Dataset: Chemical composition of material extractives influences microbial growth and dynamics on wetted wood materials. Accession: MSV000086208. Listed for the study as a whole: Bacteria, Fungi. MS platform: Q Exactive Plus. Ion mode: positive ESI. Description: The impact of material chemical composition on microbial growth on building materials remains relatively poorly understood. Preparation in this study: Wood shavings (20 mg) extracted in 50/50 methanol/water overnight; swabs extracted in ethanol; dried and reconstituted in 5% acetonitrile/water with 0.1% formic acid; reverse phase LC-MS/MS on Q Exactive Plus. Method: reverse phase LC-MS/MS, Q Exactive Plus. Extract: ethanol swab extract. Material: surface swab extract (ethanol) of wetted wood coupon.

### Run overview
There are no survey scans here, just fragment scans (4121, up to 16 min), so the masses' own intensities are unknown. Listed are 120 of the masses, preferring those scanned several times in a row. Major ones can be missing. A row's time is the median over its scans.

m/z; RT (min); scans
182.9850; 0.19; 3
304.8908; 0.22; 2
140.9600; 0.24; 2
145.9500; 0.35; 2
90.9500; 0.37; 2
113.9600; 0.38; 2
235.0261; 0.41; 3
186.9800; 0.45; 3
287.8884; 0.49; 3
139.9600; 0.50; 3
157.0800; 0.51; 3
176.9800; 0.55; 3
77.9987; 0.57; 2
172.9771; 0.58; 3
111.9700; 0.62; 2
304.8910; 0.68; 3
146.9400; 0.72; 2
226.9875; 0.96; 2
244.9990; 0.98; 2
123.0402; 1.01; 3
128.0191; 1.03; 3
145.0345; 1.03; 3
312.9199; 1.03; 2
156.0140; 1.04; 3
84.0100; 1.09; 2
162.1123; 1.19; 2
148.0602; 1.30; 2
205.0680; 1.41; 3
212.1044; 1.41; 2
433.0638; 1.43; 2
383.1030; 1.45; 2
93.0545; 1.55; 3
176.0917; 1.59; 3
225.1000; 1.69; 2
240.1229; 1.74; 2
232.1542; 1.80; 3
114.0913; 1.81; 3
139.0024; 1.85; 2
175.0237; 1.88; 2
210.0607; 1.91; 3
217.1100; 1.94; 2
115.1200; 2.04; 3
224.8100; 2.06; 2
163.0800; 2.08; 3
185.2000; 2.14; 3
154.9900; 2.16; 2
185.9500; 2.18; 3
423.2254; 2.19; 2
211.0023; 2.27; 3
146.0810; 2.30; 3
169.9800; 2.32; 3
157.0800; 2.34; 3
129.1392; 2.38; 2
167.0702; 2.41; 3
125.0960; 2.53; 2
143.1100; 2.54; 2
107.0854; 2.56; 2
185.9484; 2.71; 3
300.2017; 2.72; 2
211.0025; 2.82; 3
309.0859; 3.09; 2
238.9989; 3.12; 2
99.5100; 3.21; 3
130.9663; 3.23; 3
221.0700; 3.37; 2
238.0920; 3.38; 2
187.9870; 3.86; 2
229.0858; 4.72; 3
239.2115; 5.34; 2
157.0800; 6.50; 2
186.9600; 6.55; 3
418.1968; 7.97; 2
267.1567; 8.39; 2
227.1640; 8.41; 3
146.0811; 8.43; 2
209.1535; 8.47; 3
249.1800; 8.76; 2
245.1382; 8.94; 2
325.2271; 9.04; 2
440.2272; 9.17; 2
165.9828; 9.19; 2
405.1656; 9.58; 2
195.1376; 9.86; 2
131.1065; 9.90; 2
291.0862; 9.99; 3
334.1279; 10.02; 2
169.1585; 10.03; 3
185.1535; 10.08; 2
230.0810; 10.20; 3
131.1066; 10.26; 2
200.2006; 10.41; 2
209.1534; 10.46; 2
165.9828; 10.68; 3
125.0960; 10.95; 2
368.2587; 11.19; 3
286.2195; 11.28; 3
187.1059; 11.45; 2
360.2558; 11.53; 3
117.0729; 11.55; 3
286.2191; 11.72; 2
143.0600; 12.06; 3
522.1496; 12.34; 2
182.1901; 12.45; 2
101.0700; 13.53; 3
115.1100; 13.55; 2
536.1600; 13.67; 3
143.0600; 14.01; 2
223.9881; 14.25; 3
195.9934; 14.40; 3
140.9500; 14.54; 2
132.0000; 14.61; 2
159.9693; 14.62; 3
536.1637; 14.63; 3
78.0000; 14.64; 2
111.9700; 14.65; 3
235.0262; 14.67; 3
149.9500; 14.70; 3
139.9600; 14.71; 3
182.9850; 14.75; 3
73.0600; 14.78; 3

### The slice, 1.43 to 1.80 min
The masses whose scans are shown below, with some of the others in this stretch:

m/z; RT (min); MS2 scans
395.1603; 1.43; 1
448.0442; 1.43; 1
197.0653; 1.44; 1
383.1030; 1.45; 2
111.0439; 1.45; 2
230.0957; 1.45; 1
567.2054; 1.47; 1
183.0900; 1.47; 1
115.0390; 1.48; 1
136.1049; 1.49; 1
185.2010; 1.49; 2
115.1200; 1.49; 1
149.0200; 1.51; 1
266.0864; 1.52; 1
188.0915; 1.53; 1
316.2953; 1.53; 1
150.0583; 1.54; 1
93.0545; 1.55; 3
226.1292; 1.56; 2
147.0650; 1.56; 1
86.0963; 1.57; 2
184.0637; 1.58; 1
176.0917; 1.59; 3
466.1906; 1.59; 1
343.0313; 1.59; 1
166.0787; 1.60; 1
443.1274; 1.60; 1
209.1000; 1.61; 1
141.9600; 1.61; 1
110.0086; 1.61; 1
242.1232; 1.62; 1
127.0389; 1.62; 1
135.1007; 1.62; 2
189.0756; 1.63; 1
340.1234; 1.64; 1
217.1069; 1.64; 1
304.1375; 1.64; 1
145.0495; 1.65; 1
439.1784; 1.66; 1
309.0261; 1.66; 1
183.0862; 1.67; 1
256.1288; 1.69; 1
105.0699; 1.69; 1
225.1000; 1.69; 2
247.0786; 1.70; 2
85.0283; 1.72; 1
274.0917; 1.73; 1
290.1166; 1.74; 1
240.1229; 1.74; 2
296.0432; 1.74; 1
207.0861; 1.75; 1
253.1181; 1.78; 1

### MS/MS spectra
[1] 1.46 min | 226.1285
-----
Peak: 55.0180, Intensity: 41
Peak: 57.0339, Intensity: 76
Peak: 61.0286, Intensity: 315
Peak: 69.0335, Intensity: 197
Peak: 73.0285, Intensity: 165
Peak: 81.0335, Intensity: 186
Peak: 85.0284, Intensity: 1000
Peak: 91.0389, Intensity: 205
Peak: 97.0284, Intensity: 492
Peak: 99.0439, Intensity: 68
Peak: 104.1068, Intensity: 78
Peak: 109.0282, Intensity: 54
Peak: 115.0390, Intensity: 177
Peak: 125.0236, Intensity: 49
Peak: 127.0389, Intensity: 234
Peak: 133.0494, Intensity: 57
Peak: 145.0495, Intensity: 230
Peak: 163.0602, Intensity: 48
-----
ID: [M+NH4]+ of C8H16O6; a weak lead is Eleutheroside C, CCOC1OC(CO)C(O)C(O)C1O or something close to it. Class: Organooxygen compounds.
Annotated peaks:
  163.0602 C6H11O5+
  145.0495 C6H9O4+
  133.0494 C5H9O4+
  127.0389 C6H7O3+
  115.0390 C5H7O3+
  109.0282 C6H5O2+
  99.0439 C5H7O2+
  97.0284 C5H5O2+
  91.0389 C3H7O3+
  85.0284 C4H5O2+
  81.0335 C5H5O+
  73.0285 C3H5O2+
  69.0335 C4H5O+
  61.0286 C2H5O2+
  57.0339 C3H5O+
  55.0180 C3H3O+

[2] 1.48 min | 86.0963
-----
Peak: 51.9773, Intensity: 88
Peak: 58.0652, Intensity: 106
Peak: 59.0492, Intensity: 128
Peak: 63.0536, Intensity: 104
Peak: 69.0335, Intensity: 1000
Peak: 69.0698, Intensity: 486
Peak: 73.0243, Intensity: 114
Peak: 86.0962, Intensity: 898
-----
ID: The ion is C5H12N+. A better scan would help confirm this.

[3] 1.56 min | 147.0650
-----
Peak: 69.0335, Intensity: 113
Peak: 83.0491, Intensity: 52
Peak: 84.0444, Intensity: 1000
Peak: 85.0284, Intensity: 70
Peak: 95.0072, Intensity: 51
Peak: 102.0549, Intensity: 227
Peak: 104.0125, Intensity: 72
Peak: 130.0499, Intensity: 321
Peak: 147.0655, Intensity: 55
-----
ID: Ion C6H11O4+, likely [M+H]+ of C6H10O4; structure open. Much of the strong signal is not assigned to this ion.

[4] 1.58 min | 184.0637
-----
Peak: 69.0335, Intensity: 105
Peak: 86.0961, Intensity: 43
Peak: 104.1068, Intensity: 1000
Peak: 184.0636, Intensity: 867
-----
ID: [M+H]+ of C5H13NO4S, probably choline sulfate, C[N+](C)(C)CCOS(=O)(=O)[O-]. Class: Organic sulfuric acids and derivatives.
Annotated peaks:
  184.0636 C5H14NO4S+ (precursor)
  104.1068 C5H14NO+ choline
  86.0961 C5H12N+ loss of H2O4S
  69.0335 C4H5O+
Ranked candidates for C5H13NO4S [M+H]+:
  choline sulfate, C[N+](C)(C)CCOS(=O)(=O)[O-]: 80%
  something else: 20%

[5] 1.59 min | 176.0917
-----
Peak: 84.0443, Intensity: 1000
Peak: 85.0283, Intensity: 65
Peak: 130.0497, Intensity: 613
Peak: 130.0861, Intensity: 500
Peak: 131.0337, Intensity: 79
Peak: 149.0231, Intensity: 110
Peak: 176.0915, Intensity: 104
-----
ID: [M+H]+ of C7H13NO4, probably Poly(gamma-ethyl L-glutamate), CCOC(=O)CCC(N)C(=O)O. Class: Carboxylic acids and derivatives.
Annotated peaks:
  176.0915 C7H14NO4+ (precursor)
  131.0337 C5H7O4+ loss of C2H7N
  130.0861 C6H12NO2+ loss of CH2O2
  130.0497 C5H8NO3+ loss of C2H6O
  85.0283 C4H5O2+ loss of C3H9NO2
  84.0443 C4H6NO+ loss of C3H8O3
Ranked candidates for C7H13NO4 [M+H]+:
  Poly(gamma-ethyl L-glutamate), CCOC(=O)CCC(N)C(=O)O: 77%
  something else: 23%

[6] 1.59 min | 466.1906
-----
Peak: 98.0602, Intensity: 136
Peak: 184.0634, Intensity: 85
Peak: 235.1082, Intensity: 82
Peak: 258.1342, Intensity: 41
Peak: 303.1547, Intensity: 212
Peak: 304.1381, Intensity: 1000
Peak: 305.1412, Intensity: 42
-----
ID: Tentative composition C19H32NO12+.
Annotated peaks:
  304.1381 C13H22NO7+
  258.1342 C12H20NO5+
  98.0602 C5H8NO+
Ranked candidates for C19H31NO12 [M+H]+:
  COC1=C(NC(CCC(=O)O)COC2OC(CO)C(O)C(O)C2O)CC(O)(CO)CC1=O: 30%
  something else: 70%

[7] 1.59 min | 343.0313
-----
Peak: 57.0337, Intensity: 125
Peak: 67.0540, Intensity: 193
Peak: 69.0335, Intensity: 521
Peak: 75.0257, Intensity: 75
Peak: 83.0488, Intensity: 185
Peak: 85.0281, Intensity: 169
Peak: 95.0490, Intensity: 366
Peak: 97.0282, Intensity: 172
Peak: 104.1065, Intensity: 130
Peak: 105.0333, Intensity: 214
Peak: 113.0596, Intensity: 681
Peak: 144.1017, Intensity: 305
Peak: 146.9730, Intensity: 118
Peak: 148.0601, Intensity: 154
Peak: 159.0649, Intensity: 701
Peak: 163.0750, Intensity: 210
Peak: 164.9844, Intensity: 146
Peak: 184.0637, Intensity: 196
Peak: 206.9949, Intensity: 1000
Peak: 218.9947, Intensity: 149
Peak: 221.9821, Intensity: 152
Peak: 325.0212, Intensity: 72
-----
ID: Low-mass fragments fit 104.1065 C5H14NO+, 57.0337 C3H5O+.

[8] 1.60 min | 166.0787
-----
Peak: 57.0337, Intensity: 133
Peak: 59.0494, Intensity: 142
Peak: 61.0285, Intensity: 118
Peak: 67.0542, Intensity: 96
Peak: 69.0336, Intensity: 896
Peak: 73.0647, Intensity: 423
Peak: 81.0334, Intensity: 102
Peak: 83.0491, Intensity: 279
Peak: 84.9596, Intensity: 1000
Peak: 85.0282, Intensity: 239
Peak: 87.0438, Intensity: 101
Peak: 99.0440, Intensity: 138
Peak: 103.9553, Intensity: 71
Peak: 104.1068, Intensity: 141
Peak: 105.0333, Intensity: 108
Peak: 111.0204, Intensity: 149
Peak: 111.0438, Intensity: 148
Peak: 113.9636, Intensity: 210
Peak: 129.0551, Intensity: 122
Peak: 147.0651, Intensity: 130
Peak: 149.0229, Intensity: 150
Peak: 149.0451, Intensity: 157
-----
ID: Low-mass fragments fit 104.1068 C5H14NO+.

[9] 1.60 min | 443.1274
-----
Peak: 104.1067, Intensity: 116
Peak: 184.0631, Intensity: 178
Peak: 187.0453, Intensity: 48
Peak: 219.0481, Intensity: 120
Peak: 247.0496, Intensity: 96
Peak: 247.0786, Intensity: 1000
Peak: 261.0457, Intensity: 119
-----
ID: Low-mass fragments fit 104.1067 C5H14NO+. Candidate ion formulas, none certain: C22H23N2O6S+ 0.12.

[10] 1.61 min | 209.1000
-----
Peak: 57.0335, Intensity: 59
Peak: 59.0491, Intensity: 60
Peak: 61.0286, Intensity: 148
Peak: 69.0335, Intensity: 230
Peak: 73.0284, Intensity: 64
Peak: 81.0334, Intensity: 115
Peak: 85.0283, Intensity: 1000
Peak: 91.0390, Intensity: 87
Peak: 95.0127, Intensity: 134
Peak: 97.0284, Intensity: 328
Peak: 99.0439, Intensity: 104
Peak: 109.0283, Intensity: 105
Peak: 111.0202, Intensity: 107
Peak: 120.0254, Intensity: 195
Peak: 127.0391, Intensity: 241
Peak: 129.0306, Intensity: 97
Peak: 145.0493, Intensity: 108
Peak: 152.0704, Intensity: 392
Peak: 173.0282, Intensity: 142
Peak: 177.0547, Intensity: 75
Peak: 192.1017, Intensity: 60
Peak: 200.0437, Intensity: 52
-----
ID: Ion C8H17O6+, likely [M+H]+ of C8H16O6; structure open. Class: Organooxygen compounds. A better scan would help confirm this.
Annotated peaks:
  145.0493 C6H9O4+
  127.0391 C6H7O3+
  109.0283 C6H5O2+
  99.0439 C5H7O2+
  97.0284 C5H5O2+
  95.0127 C5H3O2+
  91.0390 C3H7O3+
  85.0283 C4H5O2+
  81.0334 C5H5O+
  73.0284 C3H5O2+
  69.0335 C4H5O+
  61.0286 C2H5O2+
  59.0491 C3H7O+
  57.0335 C3H5O+
Ranked candidates for C8H16O6 [M+H]+:
  Eleutheroside C, CCOC1OC(CO)C(O)C(O)C1O: 28%
  something else: 72%

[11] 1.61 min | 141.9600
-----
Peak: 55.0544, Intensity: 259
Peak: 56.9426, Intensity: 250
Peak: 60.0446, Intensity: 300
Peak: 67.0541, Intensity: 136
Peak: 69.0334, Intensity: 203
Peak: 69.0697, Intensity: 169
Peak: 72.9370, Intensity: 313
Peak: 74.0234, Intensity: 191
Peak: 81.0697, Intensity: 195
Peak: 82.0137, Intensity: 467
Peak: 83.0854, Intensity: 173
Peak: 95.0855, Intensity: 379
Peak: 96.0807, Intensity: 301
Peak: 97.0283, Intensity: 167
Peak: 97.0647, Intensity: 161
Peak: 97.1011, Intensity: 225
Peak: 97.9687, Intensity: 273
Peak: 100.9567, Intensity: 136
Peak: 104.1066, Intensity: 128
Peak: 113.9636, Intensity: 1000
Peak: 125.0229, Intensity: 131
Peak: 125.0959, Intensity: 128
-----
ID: Reads as iron adduct ion (FeC3H4NO2+). A better scan would help confirm this.

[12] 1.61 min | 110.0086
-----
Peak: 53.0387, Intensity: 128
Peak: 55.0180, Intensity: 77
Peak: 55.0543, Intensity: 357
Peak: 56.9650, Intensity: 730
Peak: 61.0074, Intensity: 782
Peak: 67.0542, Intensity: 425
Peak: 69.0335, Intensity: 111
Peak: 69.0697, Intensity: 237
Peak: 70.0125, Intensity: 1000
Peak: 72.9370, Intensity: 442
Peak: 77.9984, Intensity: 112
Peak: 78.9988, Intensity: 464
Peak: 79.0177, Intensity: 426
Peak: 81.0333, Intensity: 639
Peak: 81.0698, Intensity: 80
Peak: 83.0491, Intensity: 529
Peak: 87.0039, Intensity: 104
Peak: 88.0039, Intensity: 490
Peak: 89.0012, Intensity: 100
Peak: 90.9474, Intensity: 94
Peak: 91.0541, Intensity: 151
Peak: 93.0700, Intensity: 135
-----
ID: Unassigned.

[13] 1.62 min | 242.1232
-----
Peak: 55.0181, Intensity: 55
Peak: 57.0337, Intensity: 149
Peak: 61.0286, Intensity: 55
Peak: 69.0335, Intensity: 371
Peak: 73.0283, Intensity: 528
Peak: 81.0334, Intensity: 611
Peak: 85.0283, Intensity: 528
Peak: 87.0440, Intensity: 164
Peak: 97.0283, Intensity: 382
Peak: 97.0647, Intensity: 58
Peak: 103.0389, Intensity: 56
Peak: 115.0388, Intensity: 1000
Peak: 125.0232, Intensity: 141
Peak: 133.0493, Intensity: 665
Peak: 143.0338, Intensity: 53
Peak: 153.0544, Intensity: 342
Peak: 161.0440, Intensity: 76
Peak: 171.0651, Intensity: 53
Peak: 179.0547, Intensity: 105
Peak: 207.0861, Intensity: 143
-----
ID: Ion C8H20NO7+, likely [M+NH4]+ of C8H16O7; structure open.
Annotated peaks:
  207.0861 C8H15O6+ loss of H2O + NH3
  179.0547 C6H11O6+
  171.0651 C8H11O4+
  161.0440 C6H9O5+
  153.0544 C8H9O3+
  143.0338 C6H7O4+
  133.0493 C5H9O4+
  125.0232 C6H5O3+
  115.0388 C5H7O3+
  103.0389 C4H7O3+
  97.0647 C6H9O+
  97.0283 C5H5O2+
  87.0440 C4H7O2+
  85.0283 C4H5O2+
  81.0334 C5H5O+
  73.0283 C3H5O2+
  69.0335 C4H5O+
  61.0286 C2H5O2+
  57.0337 C3H5O+
  55.0181 C3H3O+
Ranked candidates for C8H16O7 [M+NH4]+:
  ethyl (2R,3S,4R,5R)-2,3,4,5,6-pentahydroxyhexanoate, CCOC(=O)C(O)C(O)C(O)C(O)CO (in silico): 12%
  something else: 88%

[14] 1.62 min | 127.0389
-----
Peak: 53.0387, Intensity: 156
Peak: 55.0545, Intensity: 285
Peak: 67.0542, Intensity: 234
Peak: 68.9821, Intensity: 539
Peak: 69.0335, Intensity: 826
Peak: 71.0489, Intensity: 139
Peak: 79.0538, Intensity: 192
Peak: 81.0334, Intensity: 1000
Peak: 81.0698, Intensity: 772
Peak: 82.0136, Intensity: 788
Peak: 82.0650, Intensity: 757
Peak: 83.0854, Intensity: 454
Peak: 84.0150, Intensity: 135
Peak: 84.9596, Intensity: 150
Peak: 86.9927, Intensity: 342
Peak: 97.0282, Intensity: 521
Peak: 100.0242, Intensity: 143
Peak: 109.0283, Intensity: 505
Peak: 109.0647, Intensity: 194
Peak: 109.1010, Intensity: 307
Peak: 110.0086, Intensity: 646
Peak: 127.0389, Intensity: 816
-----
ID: The ion is C6H7O3+. Possibly formed in the source.

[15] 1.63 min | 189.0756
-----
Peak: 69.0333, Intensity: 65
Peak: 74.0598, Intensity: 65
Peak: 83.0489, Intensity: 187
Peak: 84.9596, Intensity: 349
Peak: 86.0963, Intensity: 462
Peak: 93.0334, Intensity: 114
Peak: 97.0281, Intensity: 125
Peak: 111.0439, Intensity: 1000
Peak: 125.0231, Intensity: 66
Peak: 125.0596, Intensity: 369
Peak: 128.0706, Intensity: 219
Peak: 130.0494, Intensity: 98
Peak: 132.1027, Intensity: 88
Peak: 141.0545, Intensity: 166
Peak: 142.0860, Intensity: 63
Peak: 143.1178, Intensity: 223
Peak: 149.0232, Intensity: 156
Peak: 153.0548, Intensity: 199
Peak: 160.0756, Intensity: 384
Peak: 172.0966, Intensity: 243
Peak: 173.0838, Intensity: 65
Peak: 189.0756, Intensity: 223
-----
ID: Precursor loses 2 H2O to 153.0548, CH2O2 + H2O to 125.0596.

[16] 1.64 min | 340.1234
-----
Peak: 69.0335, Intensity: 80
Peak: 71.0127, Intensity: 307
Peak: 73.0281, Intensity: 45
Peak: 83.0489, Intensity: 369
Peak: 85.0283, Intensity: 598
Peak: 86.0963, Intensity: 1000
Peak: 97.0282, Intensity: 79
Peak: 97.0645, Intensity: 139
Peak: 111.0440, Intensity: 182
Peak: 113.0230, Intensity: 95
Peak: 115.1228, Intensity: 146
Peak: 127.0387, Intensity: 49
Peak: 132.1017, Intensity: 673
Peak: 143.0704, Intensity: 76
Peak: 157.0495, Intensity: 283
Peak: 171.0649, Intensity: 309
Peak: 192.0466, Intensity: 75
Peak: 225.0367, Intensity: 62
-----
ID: Tentative composition C12H22NO10+.
Annotated peaks:
  225.0367 C10H9O6+
  171.0649 C8H11O4+
  157.0495 C7H9O4+
  143.0704 C7H11O3+
  127.0387 C6H7O3+
  113.0230 C5H5O3+
  111.0440 C6H7O2+
  97.0645 C6H9O+
  97.0282 C5H5O2+
  85.0283 C4H5O2+
  83.0489 C5H7O+
  73.0281 C3H5O2+
  71.0127 C3H3O2+
  69.0335 C4H5O+

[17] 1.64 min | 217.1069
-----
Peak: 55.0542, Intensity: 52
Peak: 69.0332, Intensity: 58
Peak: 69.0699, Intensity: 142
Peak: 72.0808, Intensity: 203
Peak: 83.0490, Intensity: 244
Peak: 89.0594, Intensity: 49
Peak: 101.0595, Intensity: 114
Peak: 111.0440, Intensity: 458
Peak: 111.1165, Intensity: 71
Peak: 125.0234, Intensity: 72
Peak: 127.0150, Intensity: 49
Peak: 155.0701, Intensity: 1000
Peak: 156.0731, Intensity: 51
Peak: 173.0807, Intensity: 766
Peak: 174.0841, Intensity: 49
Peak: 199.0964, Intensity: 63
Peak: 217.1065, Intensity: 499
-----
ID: Tentatively Lactone G (AA-DEG), O=C1CCCCC(=O)OCCOCCO1 (C10H16O5, [M+H]+).
Annotated peaks:
  217.1065 C10H17O5+ (precursor)
  199.0964 C10H15O4+ loss of H2O
  173.0807 C8H13O4+ loss of C2H4O
  155.0701 C8H11O3+ loss of C2H6O2
  111.1165 C8H15+
  111.0440 C6H7O2+
  101.0595 C5H9O2+
  89.0594 C4H9O2+
  83.0490 C5H7O+
  69.0699 C5H9+
  69.0332 C4H5O+
  55.0542 C4H7+
Ranked candidates for C10H16O5 [M+H]+:
  Lactone G (AA-DEG), O=C1CCCCC(=O)OCCOCCO1: 60%
  something else: 40%

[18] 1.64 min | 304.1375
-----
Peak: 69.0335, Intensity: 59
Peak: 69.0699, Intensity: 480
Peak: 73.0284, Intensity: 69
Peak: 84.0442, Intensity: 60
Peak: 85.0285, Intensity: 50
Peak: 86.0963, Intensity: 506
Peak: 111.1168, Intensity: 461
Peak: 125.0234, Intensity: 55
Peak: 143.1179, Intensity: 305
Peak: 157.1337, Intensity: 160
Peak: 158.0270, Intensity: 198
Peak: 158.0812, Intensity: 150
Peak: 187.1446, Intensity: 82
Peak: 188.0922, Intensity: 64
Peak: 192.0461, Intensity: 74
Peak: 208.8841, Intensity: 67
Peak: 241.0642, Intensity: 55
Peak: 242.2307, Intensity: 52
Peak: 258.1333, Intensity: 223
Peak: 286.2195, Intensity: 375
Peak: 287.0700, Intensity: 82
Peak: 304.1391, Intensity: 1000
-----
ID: Precursor loses CH2O2 to 258.1333, C6H10O4 to 158.0812. Low-mass fragments fit 111.1168 C8H15+, 86.0963 C5H12N+, 73.0284 C3H5O2+, 69.0699 C5H9+.

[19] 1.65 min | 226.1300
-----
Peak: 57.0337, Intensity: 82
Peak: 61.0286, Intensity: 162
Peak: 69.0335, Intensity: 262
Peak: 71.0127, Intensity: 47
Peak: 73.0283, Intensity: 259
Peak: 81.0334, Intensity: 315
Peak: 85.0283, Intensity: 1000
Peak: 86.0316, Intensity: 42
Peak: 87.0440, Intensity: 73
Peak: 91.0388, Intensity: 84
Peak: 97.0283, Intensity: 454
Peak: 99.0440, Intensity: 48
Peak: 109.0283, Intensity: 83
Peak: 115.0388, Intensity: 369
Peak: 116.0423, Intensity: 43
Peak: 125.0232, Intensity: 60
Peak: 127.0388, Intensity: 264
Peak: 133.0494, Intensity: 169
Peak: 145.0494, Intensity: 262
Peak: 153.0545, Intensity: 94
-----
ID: [M+NH4]+ of C8H16O6; a weak lead is Eleutheroside C, CCOC1OC(CO)C(O)C(O)C1O or something close to it. Class: Organooxygen compounds.
Annotated peaks:
  145.0494 C6H9O4+
  133.0494 C5H9O4+
  127.0388 C6H7O3+
  115.0388 C5H7O3+
  109.0283 C6H5O2+
  99.0440 C5H7O2+
  97.0283 C5H5O2+
  91.0388 C3H7O3+
  87.0440 C4H7O2+
  85.0283 C4H5O2+
  81.0334 C5H5O+
  73.0283 C3H5O2+
  71.0127 C3H3O2+
  69.0335 C4H5O+
  61.0286 C2H5O2+
  57.0337 C3H5O+

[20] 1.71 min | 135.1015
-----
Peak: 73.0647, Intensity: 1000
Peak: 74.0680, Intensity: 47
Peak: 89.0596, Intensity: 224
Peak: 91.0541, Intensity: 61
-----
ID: [M+H]+ of C6H14O3, probably 2-(2-Ethoxyethoxy)ethanol, CCOCCOCCO. Class: Organooxygen compounds.
Annotated peaks:
  89.0596 C4H9O2+ loss of C2H6O
  73.0647 C4H9O+ loss of C2H6O2
Ranked candidates for C6H14O3 [M+H]+:
  2-(2-Ethoxyethoxy)ethanol, CCOCCOCCO: 80%
  something else: 20%

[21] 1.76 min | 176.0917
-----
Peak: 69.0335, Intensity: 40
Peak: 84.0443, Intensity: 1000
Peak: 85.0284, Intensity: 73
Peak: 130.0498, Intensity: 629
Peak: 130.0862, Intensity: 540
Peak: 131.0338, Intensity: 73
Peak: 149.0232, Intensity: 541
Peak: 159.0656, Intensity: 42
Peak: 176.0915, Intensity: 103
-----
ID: [M+H]+ of C7H13NO4, probably Poly(gamma-ethyl L-glutamate), CCOC(=O)CCC(N)C(=O)O. Class: Carboxylic acids and derivatives.
Annotated peaks:
  176.0915 C7H14NO4+ (precursor)
  159.0656 C7H11O4+ loss of NH3
  131.0338 C5H7O4+ loss of C2H7N
  130.0862 C6H12NO2+ loss of CH2O2
  130.0498 C5H8NO3+ loss of C2H6O
  85.0284 C4H5O2+ loss of C3H9NO2
  84.0443 C4H6NO+ loss of C3H8O3
  69.0335 C4H5O+
Ranked candidates for C7H13NO4 [M+H]+:
  Poly(gamma-ethyl L-glutamate), CCOC(=O)CCC(N)C(=O)O: 74%
  something else: 26%

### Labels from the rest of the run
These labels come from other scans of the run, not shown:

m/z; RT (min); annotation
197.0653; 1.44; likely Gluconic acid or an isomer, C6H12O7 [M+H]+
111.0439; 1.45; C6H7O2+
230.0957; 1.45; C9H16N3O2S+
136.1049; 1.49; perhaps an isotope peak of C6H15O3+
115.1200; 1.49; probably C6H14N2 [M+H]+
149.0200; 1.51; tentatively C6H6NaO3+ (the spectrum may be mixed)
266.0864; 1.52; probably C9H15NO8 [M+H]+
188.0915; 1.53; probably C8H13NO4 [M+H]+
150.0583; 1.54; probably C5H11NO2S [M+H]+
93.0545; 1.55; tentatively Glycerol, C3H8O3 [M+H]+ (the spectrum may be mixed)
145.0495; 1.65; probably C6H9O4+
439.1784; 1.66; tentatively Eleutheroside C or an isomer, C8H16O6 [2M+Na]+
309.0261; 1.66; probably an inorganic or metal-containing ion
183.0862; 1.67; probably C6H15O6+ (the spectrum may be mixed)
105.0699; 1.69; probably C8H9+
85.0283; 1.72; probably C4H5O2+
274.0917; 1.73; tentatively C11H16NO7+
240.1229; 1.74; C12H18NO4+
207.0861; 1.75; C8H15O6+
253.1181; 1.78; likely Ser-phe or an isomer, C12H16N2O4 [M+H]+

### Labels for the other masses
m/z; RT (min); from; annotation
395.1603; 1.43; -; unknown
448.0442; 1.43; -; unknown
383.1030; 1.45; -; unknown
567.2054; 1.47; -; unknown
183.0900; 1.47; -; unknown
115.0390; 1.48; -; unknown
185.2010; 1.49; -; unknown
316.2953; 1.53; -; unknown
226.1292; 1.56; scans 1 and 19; tentatively Eleutheroside C or an isomer, C8H16O6 [M+NH4]+
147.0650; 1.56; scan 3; probably C6H10O4 [M+H]+ (the spectrum may be mixed)
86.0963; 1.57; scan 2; probably C5H12N+
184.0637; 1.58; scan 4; likely choline sulfate, C5H13NO4S [M+H]+
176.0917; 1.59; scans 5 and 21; likely Poly(gamma-ethyl L-glutamate), C7H13NO4 [M+H]+
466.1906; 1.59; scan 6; tentatively C19H32NO12+
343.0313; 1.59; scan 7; unknown
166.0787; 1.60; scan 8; unknown
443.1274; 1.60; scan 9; unknown
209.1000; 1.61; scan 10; probably C8H16O6 [M+H]+
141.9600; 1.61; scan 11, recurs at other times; probably an iron adduct ion (perhaps background, or a peak's tail)
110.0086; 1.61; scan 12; unknown
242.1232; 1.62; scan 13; probably C8H16O7 [M+NH4]+
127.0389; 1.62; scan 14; probably C6H7O3+
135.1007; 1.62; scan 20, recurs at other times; likely 2-(2-Ethoxyethoxy)ethanol, C6H14O3 [M+H]+, usually a lab contaminant (perhaps background, or a peak's tail)
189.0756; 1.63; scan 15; unknown
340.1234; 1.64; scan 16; tentatively C12H22NO10+
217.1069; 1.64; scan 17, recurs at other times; tentatively Lactone G (AA-DEG), C10H16O5 [M+H]+, usually a lab contaminant (perhaps background, or a peak's tail)
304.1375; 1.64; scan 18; unknown
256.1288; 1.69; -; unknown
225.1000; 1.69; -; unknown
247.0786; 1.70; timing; probably [M+Na]+ of the molecule that gives 242.1232 (C8H16O7)
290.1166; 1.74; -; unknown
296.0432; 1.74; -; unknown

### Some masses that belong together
- At 1.62 min, 2 masses probably come from one molecule, C8H16O7: 242.1232 [M+NH4]+ and 247.0786 [M+Na]+.